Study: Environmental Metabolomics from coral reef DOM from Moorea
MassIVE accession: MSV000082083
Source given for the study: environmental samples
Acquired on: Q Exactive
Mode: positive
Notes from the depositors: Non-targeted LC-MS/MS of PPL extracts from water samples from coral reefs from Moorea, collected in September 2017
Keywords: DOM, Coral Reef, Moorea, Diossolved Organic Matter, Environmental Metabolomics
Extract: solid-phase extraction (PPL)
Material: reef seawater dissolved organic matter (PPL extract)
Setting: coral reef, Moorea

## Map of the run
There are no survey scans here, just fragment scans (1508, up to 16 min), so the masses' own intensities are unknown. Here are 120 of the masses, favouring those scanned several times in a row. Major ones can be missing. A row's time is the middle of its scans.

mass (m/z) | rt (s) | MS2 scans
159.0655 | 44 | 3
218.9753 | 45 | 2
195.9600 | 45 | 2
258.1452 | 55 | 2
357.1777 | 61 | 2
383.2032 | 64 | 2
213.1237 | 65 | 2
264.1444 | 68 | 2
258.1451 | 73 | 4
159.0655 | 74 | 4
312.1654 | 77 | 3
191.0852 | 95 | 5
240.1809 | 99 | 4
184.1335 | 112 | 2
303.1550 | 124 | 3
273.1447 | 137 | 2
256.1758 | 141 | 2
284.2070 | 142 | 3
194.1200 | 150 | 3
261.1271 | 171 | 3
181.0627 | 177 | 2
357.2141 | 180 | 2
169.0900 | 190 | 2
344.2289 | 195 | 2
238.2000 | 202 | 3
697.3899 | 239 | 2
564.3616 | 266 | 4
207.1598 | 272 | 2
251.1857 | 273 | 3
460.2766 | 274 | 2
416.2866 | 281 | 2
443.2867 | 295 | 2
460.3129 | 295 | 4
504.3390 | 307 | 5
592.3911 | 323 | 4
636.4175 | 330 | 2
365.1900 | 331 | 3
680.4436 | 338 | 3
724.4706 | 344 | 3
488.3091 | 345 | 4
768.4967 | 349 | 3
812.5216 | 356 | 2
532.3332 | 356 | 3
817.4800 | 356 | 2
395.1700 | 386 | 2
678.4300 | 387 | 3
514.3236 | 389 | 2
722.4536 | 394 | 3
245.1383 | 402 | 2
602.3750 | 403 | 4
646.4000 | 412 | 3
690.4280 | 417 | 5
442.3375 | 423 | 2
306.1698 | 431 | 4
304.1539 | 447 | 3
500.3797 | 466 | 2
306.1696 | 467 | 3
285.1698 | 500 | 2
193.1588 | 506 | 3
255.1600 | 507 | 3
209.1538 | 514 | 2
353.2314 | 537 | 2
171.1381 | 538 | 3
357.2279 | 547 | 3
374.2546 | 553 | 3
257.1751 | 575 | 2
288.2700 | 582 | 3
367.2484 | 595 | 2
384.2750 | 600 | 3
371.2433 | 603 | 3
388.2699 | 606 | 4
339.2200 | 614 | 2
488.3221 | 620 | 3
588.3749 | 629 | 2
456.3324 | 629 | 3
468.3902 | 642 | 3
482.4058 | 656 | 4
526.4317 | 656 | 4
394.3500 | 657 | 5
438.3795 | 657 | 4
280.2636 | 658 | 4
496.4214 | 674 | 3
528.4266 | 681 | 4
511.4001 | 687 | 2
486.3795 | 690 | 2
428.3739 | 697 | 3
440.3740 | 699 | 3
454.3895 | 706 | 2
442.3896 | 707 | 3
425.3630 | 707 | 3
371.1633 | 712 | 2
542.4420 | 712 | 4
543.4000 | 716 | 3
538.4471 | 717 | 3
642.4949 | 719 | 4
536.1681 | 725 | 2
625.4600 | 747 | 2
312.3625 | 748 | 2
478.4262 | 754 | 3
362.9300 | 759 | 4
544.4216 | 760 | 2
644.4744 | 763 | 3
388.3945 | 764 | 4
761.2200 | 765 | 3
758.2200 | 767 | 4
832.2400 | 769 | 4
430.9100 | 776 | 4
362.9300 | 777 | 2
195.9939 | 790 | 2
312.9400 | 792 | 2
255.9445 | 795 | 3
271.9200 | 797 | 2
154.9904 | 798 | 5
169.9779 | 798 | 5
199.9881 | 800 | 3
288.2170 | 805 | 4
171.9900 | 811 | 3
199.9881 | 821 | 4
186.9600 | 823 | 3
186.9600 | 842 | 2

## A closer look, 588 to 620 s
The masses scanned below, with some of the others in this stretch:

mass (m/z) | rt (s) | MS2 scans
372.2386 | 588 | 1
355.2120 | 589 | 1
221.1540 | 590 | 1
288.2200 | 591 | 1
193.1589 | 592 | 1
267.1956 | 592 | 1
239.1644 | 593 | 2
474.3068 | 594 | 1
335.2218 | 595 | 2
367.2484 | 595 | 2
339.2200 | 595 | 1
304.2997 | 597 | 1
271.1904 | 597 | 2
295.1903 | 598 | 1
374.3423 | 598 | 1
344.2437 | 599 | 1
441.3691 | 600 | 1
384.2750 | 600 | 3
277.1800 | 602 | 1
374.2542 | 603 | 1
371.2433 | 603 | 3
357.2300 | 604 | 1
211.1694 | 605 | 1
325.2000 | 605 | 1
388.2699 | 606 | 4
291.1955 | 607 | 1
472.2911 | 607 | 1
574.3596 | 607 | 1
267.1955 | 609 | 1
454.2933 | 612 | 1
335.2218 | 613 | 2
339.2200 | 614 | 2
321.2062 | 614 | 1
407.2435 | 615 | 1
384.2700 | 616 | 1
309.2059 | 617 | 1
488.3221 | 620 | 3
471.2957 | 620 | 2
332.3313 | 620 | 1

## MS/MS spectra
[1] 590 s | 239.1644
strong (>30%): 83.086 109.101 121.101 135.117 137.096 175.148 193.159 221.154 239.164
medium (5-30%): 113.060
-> The ion is C14H23O3+.
Fragment ions:
- 83.086: C6H11+
- 109.101: C8H13+
- 113.060: C6H9O2+
- 121.101: C9H13+
- 135.117: C10H15+
- 137.096: C9H13O+
- 175.148: C13H19+ (CH2O2 + H2O lost)
- 193.159: C13H21O+ (CH2O2 lost)
- 221.154: C14H21O2+ (H2O lost)
- 239.164: C14H23O3+ (precursor)

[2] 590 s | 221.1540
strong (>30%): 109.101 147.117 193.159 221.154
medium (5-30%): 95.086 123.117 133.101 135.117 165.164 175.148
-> The ion is C14H21O2+.
Fragment ions:
- 95.086: C7H11+
- 109.101: C8H13+
- 123.117: C9H15+ (C5H6O2 lost)
- 133.101: C10H13+ (C4H8O2 lost)
- 135.117: C10H15+ (C4H6O2 lost)
- 147.117: C11H15+ (C3H6O2 lost)
- 165.164: C12H21+ (C2O2 lost)
- 175.148: C13H19+ (CH2O2 lost)
- 193.159: C13H21O+ (CO lost)
- 221.154: C14H21O2+ (precursor)

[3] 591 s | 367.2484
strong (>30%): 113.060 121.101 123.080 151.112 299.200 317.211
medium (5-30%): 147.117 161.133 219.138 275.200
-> The ion is C21H35O5+.
Fragment ions:
- 113.060: C6H9O2+
- 121.101: C9H13+
- 123.080: C8H11O+
- 147.117: C11H15+
- 151.112: C10H15O+
- 161.133: C12H17+
- 219.138: C14H19O2+
- 275.200: C18H27O2+ (C3H8O3 lost)
- 299.200: C20H27O2+
- 317.211: C20H29O3+

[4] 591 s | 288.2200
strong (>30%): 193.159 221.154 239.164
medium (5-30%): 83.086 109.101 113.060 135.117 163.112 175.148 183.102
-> Fragments with one fitting formula: 109.101 C8H13+, 83.086 C6H11+. Formula: undetermined. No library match.

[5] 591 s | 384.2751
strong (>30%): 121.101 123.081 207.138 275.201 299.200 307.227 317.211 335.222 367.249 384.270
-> The ion is C21H38NO5+.
Fragment ions:
- 121.101: C9H13+
- 123.081: C8H11O+
- 207.138: C13H19O2+
- 275.201: C18H27O2+
- 299.200: C20H27O2+
- 307.227: C19H31O3+ (C2H7NO2 lost)
- 317.211: C20H29O3+
- 335.222: C20H31O4+
- 367.249: C21H35O5+ (NH3 lost)

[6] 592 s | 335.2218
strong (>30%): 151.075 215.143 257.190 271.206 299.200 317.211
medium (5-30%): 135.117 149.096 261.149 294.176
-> The ion is C20H31O4+.
Fragment ions:
- 135.117: C10H15+
- 149.096: C10H13O+
- 151.075: C9H11O2+
- 215.143: C15H19O+
- 257.190: C18H25O+ (C2H6O3 lost)
- 261.149: C16H21O3+ (C4H10O lost)
- 271.206: C19H27O+ (CH2O2 + H2O lost)
- 299.200: C20H27O2+ (2 H2O lost)
- 317.211: C20H29O3+ (H2O lost)

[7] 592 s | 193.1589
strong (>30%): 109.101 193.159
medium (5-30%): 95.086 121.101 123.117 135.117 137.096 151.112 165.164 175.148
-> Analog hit: 3-(2-methylpropyl)-3a,4,5,6-tetrahydro-2-benzofuran-1(3h)-one | CC(C)CC1OC(=O)C2=CCCCC21 | [M+H-H2O]+ | delta +16.0313 | +CH4. Ion formula C13H21O+. The formula is firmer than the structure.
Fragment ions:
- 95.086: C7H11+ (C6H10O lost)
- 109.101: C8H13+ (C5H8O lost)
- 121.101: C9H13+ (C4H8O lost)
- 123.117: C9H15+ (C4H6O lost)
- 135.117: C10H15+ (C3H6O lost)
- 137.096: C9H13O+ (C4H8 lost)
- 151.112: C10H15O+ (C3H6 lost)
- 165.164: C12H21+ (CO lost)
- 175.148: C13H19+ (H2O lost)
- 193.159: C13H21O+ (precursor)

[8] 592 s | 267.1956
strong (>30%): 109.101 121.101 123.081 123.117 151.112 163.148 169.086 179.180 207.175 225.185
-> The ion is C16H27O3+.
Fragment ions:
- 109.101: C8H13+
- 121.101: C9H13+
- 123.081: C8H11O+
- 123.117: C9H15+
- 151.112: C10H15O+
- 163.148: C12H19+
- 169.086: C9H13O3+ (C7H14 lost)
- 179.180: C13H23+ (C3H4O3 lost)
- 207.175: C14H23O+ (C2H4O2 lost)
- 225.185: C14H25O2+ (C2H2O lost)

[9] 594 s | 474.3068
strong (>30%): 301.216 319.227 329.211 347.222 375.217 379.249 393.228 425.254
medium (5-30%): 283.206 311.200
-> Ion C24H44NO8+, likely [M+NH4]+ of C24H40O8; structure open.
Fragment ions:
- 311.200: C21H27O2+
- 329.211: C21H29O3+
- 347.222: C21H31O4+
- 375.217: C22H31O5+
- 379.249: C22H35O5+
- 393.228: C22H33O6+
- 425.254: C23H37O7+

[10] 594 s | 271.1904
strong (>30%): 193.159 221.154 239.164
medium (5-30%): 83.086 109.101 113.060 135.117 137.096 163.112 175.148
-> Ion C15H27O4+, likely [M+H]+ of C15H26O4; structure open.
Fragment ions:
- 83.086: C6H11+
- 109.101: C8H13+
- 113.060: C6H9O2+
- 135.117: C10H15+
- 137.096: C9H13O+
- 175.148: C13H19+
- 193.159: C13H21O+ (C2H6O3 lost)
- 221.154: C14H21O2+
- 239.164: C14H23O3+ (CH4O lost)

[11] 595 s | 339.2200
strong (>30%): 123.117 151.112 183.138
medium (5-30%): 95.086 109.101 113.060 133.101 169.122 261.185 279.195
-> Fragments with one fitting formula: 151.112 C10H15O+, 133.101 C10H13+, 123.117 C9H15+, 113.060 C6H9O2+, 109.101 C8H13+, 95.086 C7H11+. Formula: undetermined. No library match.

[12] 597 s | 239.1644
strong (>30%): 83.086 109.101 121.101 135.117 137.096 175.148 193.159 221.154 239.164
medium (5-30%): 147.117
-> The ion is C14H23O3+.
Fragment ions:
- 83.086: C6H11+
- 109.101: C8H13+
- 121.101: C9H13+
- 135.117: C10H15+
- 137.096: C9H13O+
- 147.117: C11H15+ (C3H8O3 lost)
- 175.148: C13H19+ (CH2O2 + H2O lost)
- 193.159: C13H21O+ (CH2O2 lost)
- 221.154: C14H21O2+ (H2O lost)
- 239.164: C14H23O3+ (precursor)

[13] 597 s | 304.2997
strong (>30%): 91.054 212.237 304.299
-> [M]+ of C21H38N: Benzododecinium, CCCCCCCCCCCC[N+](C)(C)Cc1ccccc1, or an isomer much like it. Likely class: Benzene and substituted derivatives.
Fragment ions:
- 91.054: C7H7+
- 212.237: C14H30N+ (C7H8 lost)
- 304.299: C21H38N+ (precursor)

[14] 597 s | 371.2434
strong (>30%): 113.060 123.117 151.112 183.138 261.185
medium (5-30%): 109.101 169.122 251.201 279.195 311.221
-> Ion C20H35O6+, likely [M+H]+ of C20H34O6; structure open.
Fragment ions:
- 109.101: C8H13+
- 113.060: C6H9O2+
- 123.117: C9H15+
- 151.112: C10H15O+
- 169.122: C10H17O2+
- 183.138: C11H19O2+
- 251.201: C16H27O2+
- 261.185: C17H25O2+
- 279.195: C17H27O3+ (C3H8O3 lost)
- 311.221: C18H31O4+ (C2H4O2 lost)

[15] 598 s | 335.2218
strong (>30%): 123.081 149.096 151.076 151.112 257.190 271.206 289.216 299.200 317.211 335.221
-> The ion is C20H31O4+.
Fragment ions:
- 123.081: C8H11O+
- 149.096: C10H13O+
- 151.076: C9H11O2+
- 151.112: C10H15O+
- 257.190: C18H25O+ (C2H6O3 lost)
- 271.206: C19H27O+ (CH2O2 + H2O lost)
- 289.216: C19H29O2+ (CH2O2 lost)
- 299.200: C20H27O2+ (2 H2O lost)
- 317.211: C20H29O3+ (H2O lost)
- 335.221: C20H31O4+ (precursor)

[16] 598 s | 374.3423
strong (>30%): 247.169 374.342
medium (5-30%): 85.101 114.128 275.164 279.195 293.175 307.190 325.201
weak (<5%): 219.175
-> The ion is C25H44NO+. A better scan would help confirm this.

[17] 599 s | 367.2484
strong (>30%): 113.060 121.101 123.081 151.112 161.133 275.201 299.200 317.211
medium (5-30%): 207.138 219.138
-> The ion is C21H35O5+.
Fragment ions:
- 113.060: C6H9O2+
- 121.101: C9H13+
- 123.081: C8H11O+
- 151.112: C10H15O+
- 161.133: C12H17+
- 207.138: C13H19O2+
- 219.138: C14H19O2+
- 275.201: C18H27O2+ (C3H8O3 lost)
- 299.200: C20H27O2+
- 317.211: C20H29O3+

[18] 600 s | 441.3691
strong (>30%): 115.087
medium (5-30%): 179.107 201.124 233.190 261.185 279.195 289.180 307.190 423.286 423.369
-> Ion C25H49N2O4+, likely [M+H]+ of C25H48N2O4; structure open.
Fragment ions:
- 115.087: C5H11N2O+
- 179.107: C11H15O2+
- 201.124: C9H17N2O3+
- 233.190: C16H25O+

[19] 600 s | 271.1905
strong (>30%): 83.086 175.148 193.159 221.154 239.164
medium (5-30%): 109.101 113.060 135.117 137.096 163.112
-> Ion C15H27O4+, likely [M+H]+ of C15H26O4; structure open.
Fragment ions:
- 83.086: C6H11+
- 109.101: C8H13+
- 113.060: C6H9O2+
- 135.117: C10H15+
- 137.096: C9H13O+
- 175.148: C13H19+
- 193.159: C13H21O+ (C2H6O3 lost)
- 221.154: C14H21O2+
- 239.164: C14H23O3+ (CH4O lost)

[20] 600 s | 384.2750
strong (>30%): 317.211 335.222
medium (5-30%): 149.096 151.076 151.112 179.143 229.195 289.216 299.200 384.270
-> Ion C21H38NO5+, likely [M+NH4]+ of C21H34O5; structure open.
Fragment ions:
- 149.096: C10H13O+
- 151.076: C9H11O2+
- 151.112: C10H15O+
- 179.143: C12H19O+
- 289.216: C19H29O2+
- 299.200: C20H27O2+
- 317.211: C20H29O3+
- 335.222: C20H31O4+

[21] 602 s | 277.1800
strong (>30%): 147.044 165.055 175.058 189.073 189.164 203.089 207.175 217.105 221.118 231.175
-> Ion C17H25O3+, likely [M+H]+ of C17H24O3; structure open.
Chance of each structure for C17H24O3 [M+H]+:
- 3,5-Di-tert-butyl-4-hydroxycinnamic acid, (E)-, CC(C)(C)c1cc(C=CC(=O)O)cc(C(C)(C)C)c1O (0.44)
- something else (0.56)
Fragment ions:
- 147.044: C9H7O2+
- 165.055: C9H9O3+
- 189.164: C14H21+ (C3H4O3 lost)
- 207.175: C14H23O+ (C3H2O2 lost)
- 221.118: C13H17O3+ (C4H8 lost)
- 231.175: C16H23O+ (CH2O2 lost)

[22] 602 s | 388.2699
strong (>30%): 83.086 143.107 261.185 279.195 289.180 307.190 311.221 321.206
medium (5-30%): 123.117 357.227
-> Elutes with scan 14, and together they fit one molecule, C20H34O6, as [M+H]+ there and [M+NH4]+ here. The ion is then C20H38NO6+.
Fragment ions:
- 83.086: C6H11+
- 123.117: C9H15+
- 143.107: C8H15O2+
- 261.185: C17H25O2+
- 279.195: C17H27O3+
- 289.180: C18H25O3+
- 307.190: C18H27O4+
- 311.221: C18H31O4+ (C2H7NO2 lost)
- 321.206: C19H29O4+
- 357.227: C19H33O6+ (CH5N lost)

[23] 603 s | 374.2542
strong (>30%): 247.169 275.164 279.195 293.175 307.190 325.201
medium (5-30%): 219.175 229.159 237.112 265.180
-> The ion is C19H36NO6+.
Fragment ions:
- 229.159: C16H21O+
- 247.169: C16H23O2+
- 265.180: C16H25O3+
- 275.164: C17H23O3+
- 279.195: C17H27O3+
- 293.175: C17H25O4+
- 307.190: C18H27O4+
- 325.201: C18H29O5+

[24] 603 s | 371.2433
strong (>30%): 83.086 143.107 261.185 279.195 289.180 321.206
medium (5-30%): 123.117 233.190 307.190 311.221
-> Ion C20H35O6+, likely [M+H]+ of C20H34O6; structure open.
Fragment ions:
- 83.086: C6H11+
- 123.117: C9H15+
- 143.107: C8H15O2+
- 233.190: C16H25O+
- 261.185: C17H25O2+
- 279.195: C17H27O3+ (C3H8O3 lost)
- 289.180: C18H25O3+
- 307.190: C18H27O4+
- 311.221: C18H31O4+ (C2H4O2 lost)
- 321.206: C19H29O4+

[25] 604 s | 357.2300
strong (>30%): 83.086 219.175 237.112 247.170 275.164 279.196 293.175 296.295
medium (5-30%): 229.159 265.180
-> Fragments with one fitting formula: 83.086 C6H11+. Formula: undetermined. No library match.

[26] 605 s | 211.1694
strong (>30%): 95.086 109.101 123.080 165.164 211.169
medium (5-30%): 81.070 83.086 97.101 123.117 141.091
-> Ion C13H23O2+, likely [M+H]+ of C13H22O2; structure open.
Fragment ions:
- 81.070: C6H9+
- 83.086: C6H11+
- 95.086: C7H11+
- 97.101: C7H13+
- 109.101: C8H13+
- 123.080: C8H11O+ (C5H12O lost)
- 123.117: C9H15+ (C4H8O2 lost)
- 141.091: C8H13O2+ (C5H10 lost)
- 165.164: C12H21+ (CH2O2 lost)
- 211.169: C13H23O2+ (precursor)

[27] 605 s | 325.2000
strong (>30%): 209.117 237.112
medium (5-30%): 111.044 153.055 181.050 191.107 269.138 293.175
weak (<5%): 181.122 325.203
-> Ion C18H29O5+, likely [M+H]+ of C18H28O5; structure open.
Fragment ions:
- 111.044: C6H7O2+
- 153.055: C8H9O3+
- 181.050: C9H9O4+
- 191.107: C12H15O2+
- 209.117: C12H17O3+
- 237.112: C13H17O4+ (C5H12O lost)
- 269.138: C14H21O5+ (C4H8 lost)
- 293.175: C17H25O4+ (CH4O lost)
- 325.203: C18H29O5+ (precursor)

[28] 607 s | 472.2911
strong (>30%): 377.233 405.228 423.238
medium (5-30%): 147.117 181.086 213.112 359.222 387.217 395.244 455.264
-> Ion C24H42NO8+, likely [M+NH4]+ of C24H38O8; structure open.
Fragment ions:
- 147.117: C11H15+
- 181.086: C10H13O3+
- 213.112: C11H17O4+
- 359.222: C22H31O4+
- 377.233: C22H33O5+
- 387.217: C23H31O5+
- 395.244: C22H35O6+ (C2H7NO2 lost)
- 405.228: C23H33O6+
- 423.238: C23H35O7+
- 455.264: C24H39O8+ (NH3 lost)

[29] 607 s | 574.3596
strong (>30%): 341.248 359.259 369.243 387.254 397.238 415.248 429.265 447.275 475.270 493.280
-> Tentative composition C29H52NO10+. Much of the strong signal is not assigned to this ion.

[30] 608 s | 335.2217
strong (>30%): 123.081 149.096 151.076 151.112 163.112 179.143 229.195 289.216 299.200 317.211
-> The ion is C20H31O4+.
Fragment ions:
- 123.081: C8H11O+
- 149.096: C10H13O+
- 151.076: C9H11O2+
- 151.112: C10H15O+
- 163.112: C11H15O+
- 179.143: C12H19O+
- 229.195: C17H25+
- 289.216: C19H29O2+ (CH2O2 lost)
- 299.200: C20H27O2+ (2 H2O lost)
- 317.211: C20H29O3+ (H2O lost)

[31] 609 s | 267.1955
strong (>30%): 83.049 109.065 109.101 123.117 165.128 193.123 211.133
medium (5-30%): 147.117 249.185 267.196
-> Ion C16H27O3+, likely [M+H]+ of C16H26O3; structure open.
Fragment ions:
- 83.049: C5H7O+
- 109.065: C7H9O+
- 109.101: C8H13+
- 123.117: C9H15+
- 147.117: C11H15+
- 165.128: C11H17O+
- 193.123: C12H17O2+ (C4H10O lost)
- 211.133: C12H19O3+ (C4H8 lost)
- 249.185: C16H25O2+ (H2O lost)
- 267.196: C16H27O3+ (precursor)

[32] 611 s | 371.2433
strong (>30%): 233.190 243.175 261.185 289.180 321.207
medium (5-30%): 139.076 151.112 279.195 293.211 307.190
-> Ion C20H35O6+, likely [M+H]+ of C20H34O6; structure open.
Fragment ions:
- 139.076: C8H11O2+
- 151.112: C10H15O+
- 233.190: C16H25O+
- 243.175: C17H23O+
- 261.185: C17H25O2+
- 279.195: C17H27O3+ (C3H8O3 lost)
- 289.180: C18H25O3+
- 293.211: C18H29O3+ (C2H6O3 lost)
- 307.190: C18H27O4+
- 321.207: C19H29O4+

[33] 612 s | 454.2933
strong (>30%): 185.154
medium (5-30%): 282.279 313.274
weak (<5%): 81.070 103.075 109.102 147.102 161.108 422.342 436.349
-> The ion is C21H45NO7P+. Likely class: Glycerophospholipids.
Fragment ions:
- 103.075: C5H11O2+
- 185.154: C11H21O2+
- 282.279: C18H36NO+
- 313.274: C19H37O3+

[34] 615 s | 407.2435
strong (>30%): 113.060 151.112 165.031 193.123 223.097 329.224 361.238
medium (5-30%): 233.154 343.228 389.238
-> Ion C23H35O6+, likely [M+H]+ of C23H34O6; structure open.
Fragment ions:
- 113.060: C6H9O2+
- 151.112: C10H15O+
- 193.123: C12H17O2+
- 223.097: C12H15O4+
- 233.154: C15H21O2+
- 343.228: C22H31O3+ (CH2O2 + H2O lost)
- 361.238: C22H33O4+ (CH2O2 lost)

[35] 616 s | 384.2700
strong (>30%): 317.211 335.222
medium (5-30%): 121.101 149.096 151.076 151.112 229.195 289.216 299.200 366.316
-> Fragments with one fitting formula: 151.112 C10H15O+, 151.076 C9H11O2+, 149.096 C10H13O+, 121.101 C9H13+. Formula: undetermined. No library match.

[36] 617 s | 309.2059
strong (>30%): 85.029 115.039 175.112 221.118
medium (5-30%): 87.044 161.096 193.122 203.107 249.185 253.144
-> Ion C18H29O4+, likely [M+H]+ of C18H28O4; structure open.
Fragment ions:
- 85.029: C4H5O2+
- 87.044: C4H7O2+
- 115.039: C5H7O3+
- 161.096: C11H13O+
- 175.112: C12H15O+
- 193.122: C12H17O2+
- 221.118: C13H17O3+ (C5H12O lost)
- 249.185: C16H25O2+ (C2H4O2 lost)
- 253.144: C14H21O4+ (C4H8 lost)

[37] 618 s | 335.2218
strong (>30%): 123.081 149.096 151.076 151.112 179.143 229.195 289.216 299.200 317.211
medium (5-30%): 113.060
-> The ion is C20H31O4+.
Fragment ions:
- 113.060: C6H9O2+
- 123.081: C8H11O+
- 149.096: C10H13O+
- 151.076: C9H11O2+
- 151.112: C10H15O+
- 179.143: C12H19O+
- 229.195: C17H25+
- 289.216: C19H29O2+ (CH2O2 lost)
- 299.200: C20H27O2+ (2 H2O lost)
- 317.211: C20H29O3+ (H2O lost)

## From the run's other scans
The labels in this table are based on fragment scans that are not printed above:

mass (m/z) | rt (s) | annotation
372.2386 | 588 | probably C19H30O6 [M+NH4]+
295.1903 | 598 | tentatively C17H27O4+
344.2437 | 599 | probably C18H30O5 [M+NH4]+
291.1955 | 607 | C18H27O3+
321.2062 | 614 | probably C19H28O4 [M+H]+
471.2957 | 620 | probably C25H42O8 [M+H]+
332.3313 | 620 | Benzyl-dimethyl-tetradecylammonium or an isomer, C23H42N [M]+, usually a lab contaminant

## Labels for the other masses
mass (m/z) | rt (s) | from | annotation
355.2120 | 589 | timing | probably [M+H]+ of the molecule that gives 372.2386 (C19H30O6)
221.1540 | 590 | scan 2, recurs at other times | C14H21O2+ (perhaps background, or a peak's tail)
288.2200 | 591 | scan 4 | not assigned
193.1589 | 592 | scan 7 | C13H21O+
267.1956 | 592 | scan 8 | C16H27O3+
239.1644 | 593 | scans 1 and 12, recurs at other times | C14H23O3+ (perhaps background, or a peak's tail)
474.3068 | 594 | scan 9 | probably C24H40O8 [M+NH4]+
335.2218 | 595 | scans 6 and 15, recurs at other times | C20H31O4+ (perhaps background, or a peak's tail)
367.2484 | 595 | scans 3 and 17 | C21H35O5+
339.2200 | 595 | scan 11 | not assigned
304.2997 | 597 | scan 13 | Benzododecinium or an isomer, C21H38N [M]+, usually a lab contaminant
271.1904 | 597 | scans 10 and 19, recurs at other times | probably C15H26O4 [M+H]+ (perhaps background, or a peak's tail)
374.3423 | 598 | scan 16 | probably C25H44NO+
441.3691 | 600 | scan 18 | probably C25H48N2O4 [M+H]+
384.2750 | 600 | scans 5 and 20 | probably C21H34O5 [M+NH4]+
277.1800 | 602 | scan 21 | probably C17H24O3 [M+H]+
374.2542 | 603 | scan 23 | C19H36NO6+
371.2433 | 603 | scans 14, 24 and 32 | probably C20H34O6 [M+H]+
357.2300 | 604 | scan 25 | not assigned
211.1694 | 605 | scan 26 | probably C13H22O2 [M+H]+
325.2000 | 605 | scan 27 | probably C18H28O5 [M+H]+
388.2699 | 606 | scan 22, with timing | probably [M+NH4]+ of the molecule that gives 371.2433 (C20H34O6)
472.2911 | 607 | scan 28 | probably C24H38O8 [M+NH4]+
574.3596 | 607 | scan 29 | tentatively C29H52NO10+ (the spectrum may be mixed)
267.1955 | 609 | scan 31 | probably C16H26O3 [M+H]+
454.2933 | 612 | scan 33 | C21H45NO7P+
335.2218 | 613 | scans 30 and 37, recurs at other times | C20H31O4+ (perhaps background, or a peak's tail)
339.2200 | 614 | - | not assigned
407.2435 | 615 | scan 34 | probably C23H34O6 [M+H]+
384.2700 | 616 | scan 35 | not assigned
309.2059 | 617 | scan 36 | probably C18H28O4 [M+H]+
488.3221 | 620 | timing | probably [M+NH4]+ of the molecule that gives 471.2957 (C25H42O8)

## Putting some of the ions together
- At 588 s, 2 masses probably come from one molecule, C19H30O6: 372.2386 [M+NH4]+ and 355.2120 [M+H]+.
- At 603 s, 2 masses probably come from one molecule, C20H34O6: 371.2433 [M+H]+ and 388.2699 [M+NH4]+.
- At 620 s, 2 masses probably come from one molecule, C25H42O8: 471.2957 [M+H]+ and 488.3221 [M+NH4]+.